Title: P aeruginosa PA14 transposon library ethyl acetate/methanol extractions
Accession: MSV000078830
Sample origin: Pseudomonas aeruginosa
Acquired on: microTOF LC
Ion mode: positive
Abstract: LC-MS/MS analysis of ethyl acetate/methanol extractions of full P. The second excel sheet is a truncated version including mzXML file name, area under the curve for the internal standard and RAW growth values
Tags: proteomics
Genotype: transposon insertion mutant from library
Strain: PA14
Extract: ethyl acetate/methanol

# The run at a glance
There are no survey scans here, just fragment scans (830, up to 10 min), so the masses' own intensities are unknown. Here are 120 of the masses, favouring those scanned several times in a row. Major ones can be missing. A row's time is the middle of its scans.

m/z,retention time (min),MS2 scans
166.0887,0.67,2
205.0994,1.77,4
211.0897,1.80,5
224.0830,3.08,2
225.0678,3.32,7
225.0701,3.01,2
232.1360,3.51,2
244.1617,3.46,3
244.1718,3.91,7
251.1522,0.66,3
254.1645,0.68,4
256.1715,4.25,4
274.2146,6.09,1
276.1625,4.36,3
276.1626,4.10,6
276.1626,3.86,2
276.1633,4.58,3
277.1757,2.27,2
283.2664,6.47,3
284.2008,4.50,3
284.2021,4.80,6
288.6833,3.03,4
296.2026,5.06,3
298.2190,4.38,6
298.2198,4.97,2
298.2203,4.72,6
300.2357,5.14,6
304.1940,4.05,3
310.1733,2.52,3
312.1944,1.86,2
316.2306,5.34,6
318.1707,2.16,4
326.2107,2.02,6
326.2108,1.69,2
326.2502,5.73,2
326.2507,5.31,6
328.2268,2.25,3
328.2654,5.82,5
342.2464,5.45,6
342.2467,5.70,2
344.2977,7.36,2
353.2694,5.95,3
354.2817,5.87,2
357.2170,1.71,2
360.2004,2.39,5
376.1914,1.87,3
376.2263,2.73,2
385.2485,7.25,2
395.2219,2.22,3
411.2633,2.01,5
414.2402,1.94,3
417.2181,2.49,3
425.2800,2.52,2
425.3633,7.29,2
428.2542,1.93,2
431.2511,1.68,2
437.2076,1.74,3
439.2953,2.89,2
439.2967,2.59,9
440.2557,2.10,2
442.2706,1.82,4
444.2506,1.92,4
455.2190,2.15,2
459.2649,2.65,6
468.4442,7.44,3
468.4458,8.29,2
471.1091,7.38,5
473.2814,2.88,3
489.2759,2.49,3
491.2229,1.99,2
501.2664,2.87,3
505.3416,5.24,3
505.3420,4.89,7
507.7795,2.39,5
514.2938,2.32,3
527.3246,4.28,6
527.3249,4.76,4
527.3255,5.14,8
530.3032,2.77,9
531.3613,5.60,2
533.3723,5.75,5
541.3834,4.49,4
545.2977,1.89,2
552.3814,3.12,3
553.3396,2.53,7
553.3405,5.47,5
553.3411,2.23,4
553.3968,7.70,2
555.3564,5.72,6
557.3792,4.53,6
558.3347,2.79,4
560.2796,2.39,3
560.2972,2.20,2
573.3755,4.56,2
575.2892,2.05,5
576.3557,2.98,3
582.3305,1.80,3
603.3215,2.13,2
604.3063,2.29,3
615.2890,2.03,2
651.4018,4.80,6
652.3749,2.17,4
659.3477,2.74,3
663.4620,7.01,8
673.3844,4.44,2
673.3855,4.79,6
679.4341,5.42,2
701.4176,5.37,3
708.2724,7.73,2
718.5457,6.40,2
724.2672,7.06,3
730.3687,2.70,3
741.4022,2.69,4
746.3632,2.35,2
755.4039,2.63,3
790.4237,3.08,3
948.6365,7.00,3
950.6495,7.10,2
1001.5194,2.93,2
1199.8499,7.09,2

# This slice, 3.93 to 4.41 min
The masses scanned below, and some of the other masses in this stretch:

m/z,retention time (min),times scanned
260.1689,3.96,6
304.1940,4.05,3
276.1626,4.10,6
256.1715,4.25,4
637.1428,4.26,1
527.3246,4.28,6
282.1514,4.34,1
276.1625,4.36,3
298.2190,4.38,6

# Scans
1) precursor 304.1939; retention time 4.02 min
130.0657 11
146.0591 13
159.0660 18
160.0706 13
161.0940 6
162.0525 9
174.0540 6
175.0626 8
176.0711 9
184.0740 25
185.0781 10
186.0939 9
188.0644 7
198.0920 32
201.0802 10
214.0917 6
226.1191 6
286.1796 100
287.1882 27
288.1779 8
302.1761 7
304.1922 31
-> Tentative composition C18H26NO3+. Estimated probability 0.61.
Annotated peaks:
304.1922 precursor
286.1796 C18H24NO2+ (H2O lost)
176.0711 C10H10NO2+
174.0540 C10H8NO2+
146.0591 C9H8NO+
130.0657 C9H8N+

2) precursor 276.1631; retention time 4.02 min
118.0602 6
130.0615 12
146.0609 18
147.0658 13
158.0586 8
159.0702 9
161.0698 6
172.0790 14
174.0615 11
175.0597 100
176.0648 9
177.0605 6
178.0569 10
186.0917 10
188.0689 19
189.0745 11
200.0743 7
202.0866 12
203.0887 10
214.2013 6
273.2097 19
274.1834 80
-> Ion C16H22NO3+, likely [M+H]+ of C16H21NO3; structure open. Much of the strong signal is not assigned to this ion.

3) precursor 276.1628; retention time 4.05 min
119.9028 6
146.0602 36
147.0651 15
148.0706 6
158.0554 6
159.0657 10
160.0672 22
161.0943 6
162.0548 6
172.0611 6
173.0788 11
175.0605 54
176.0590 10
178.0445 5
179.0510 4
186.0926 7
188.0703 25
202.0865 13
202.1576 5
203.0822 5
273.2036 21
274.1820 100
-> Ion C16H22NO3+, likely [M+H]+ of C16H21NO3; structure open. Much of the strong signal is not assigned to this ion.

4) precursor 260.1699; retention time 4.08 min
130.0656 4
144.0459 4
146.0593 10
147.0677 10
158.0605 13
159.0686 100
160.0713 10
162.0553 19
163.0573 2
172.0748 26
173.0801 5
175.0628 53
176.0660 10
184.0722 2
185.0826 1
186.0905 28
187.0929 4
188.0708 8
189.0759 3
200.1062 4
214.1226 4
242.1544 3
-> Probably not a sample metabolite as such: calcium adduct ion, CaC15H26N+. Estimated probability 0.70.

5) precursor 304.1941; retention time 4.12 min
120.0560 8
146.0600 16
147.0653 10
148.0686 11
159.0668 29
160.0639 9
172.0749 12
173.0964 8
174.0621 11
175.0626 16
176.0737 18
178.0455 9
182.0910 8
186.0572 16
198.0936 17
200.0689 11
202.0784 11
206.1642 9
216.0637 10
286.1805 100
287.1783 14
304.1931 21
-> The ion is C18H26NO3+. This scan alone may not settle the call. Estimated probability 0.94.
Annotated peaks:
304.1931 precursor
286.1805 C18H24NO2+ (H2O lost)
173.0964 C12H13O+
172.0749 C11H10NO+
146.0600 C9H8NO+

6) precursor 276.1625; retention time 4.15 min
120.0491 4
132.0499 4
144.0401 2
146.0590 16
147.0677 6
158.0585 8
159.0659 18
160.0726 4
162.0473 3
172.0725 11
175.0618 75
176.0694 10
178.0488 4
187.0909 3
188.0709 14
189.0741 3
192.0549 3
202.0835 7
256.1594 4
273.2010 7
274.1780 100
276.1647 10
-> Ion C16H22NO3+, likely [M+H]+ of C16H21NO3; structure open. Estimated probability 0.84. Likely class: Quinolines and derivatives. This scan alone may not settle the call.
Annotated peaks:
188.0709 C11H10NO2+ (C5H12O lost)
176.0694 C10H10NO2+
158.0585 C10H8NO+
146.0590 C9H8NO+
Structure candidates, most likely first:
2-heptyl-1,3-dihydroxyquinolin-4-one, CCCCCCCc1c(O)c(=O)c2ccccc2n1O as [M+H]+ 13%
1-hydroxy-2-(7-hydroxyheptyl)quinolin-1-ium-4-ol, OCCCCCCCc1cc(O)c2ccccc2[n+]1O as [M+H]+ 10%
3-hydroxy-2-(7-hydroxyheptyl)-1H-quinolin-4-one, OCCCCCCCc1nc2ccccc2c(O)c1O as [M+H]+ (in silico) 9%
something else 68%

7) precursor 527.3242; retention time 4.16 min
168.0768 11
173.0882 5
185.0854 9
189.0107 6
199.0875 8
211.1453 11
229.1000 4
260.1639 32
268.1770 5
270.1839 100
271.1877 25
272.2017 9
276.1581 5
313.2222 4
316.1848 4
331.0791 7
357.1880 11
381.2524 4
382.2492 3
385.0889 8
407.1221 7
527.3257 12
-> Tentatively Rha-C10-C10, CCCCCCCC(CC(=O)O)OC(=O)CC(CCCCCCC)OC1OC(C)C(O)C(O)C1O or a related isomer (C26H48O9, [M+Na]+). Estimated probability 0.56.
Annotated peaks:
381.2524 C18H37O8+

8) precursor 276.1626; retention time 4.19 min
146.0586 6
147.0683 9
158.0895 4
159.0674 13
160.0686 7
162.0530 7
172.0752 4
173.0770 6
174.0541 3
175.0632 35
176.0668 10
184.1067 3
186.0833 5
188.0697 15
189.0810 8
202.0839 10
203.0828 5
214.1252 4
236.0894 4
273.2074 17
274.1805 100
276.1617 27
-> Ion C16H22NO3+, likely [M+H]+ of C16H21NO3; structure open.

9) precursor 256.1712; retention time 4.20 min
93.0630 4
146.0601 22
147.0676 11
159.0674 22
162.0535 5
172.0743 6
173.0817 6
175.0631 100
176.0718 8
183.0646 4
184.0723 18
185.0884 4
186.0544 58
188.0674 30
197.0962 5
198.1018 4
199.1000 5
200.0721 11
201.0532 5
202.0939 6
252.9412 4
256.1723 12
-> Probably not a sample metabolite as such: calcium adduct ion, CaC13H28O2+. Estimated probability 0.89.

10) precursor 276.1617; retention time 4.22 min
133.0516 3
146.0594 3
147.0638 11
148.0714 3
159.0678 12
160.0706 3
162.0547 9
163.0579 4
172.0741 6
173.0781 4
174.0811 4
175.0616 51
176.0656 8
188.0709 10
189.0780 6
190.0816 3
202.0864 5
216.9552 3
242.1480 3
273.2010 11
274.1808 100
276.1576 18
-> The ion is C16H22NO3+. This scan alone may not settle the call. Much of the strong signal is not assigned to this ion.

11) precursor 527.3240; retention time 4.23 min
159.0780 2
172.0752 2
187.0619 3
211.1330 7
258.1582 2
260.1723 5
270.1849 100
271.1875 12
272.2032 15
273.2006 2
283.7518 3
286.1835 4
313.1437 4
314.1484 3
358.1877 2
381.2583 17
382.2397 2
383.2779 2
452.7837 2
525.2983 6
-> Tentatively Rha-C10-C10, CCCCCCCC(CC(=O)O)OC(=O)CC(CCCCCCC)OC1OC(C)C(O)C(O)C1O or a related isomer (C26H48O9, [M+Na]+). Estimated probability 0.57.
Annotated peaks:
381.2583 C20H38NaO5+
211.1330 C12H19O3+

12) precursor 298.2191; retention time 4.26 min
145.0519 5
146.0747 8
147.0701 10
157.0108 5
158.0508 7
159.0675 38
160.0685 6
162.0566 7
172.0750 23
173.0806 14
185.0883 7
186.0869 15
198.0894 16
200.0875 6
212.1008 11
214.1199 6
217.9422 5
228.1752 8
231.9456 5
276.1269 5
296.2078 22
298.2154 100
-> Ion C20H28NO+, likely [M+H]+ of C20H27NO; structure open.

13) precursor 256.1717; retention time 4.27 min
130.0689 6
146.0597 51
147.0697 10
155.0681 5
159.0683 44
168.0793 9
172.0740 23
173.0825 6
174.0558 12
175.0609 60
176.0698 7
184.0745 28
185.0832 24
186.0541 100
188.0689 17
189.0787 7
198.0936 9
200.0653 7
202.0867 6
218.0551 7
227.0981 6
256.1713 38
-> Tentative composition C17H22NO+. This scan alone may not settle the call.

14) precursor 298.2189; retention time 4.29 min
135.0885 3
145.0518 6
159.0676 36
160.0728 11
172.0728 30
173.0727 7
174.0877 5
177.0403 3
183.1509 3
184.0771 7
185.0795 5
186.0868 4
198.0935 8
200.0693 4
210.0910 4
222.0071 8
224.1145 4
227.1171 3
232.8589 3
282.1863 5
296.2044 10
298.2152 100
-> Tentative composition C20H28NO+. This scan alone may not settle the call.

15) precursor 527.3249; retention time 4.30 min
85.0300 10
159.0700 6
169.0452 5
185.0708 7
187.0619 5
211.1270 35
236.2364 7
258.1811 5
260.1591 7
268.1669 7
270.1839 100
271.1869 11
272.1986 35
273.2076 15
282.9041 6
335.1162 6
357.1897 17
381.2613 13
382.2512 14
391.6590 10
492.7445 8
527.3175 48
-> Tentatively Rha-C10-C10, CCCCCCCC(CC(=O)O)OC(=O)CC(CCCCCCC)OC1OC(C)C(O)C(O)C1O or a related isomer (C26H48O9, [M+Na]+). This scan alone may not settle the call. Estimated probability 0.52.
Annotated peaks:
527.3175 precursor
381.2613 C20H38NaO5+
273.2076 C15H29O4+
187.0619 C8H11O5+
169.0452 C6H10NaO4+
85.0300 C4H5O2+

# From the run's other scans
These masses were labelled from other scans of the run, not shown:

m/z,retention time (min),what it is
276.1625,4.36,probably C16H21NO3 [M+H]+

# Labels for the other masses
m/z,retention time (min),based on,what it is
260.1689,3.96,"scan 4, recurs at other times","probably a calcium adduct ion (perhaps background, or a peak's tail)"
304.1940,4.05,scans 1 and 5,tentatively C18H26NO3+
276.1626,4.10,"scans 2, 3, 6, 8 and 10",probably C16H21NO3 [M+H]+ (the spectrum may be mixed)
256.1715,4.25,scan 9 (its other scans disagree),probably a calcium adduct ion
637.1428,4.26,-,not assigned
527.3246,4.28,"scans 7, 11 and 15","tentatively Rha-C10-C10 or an isomer, C26H48O9 [M+Na]+"
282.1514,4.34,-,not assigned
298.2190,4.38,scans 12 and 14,probably C20H27NO [M+H]+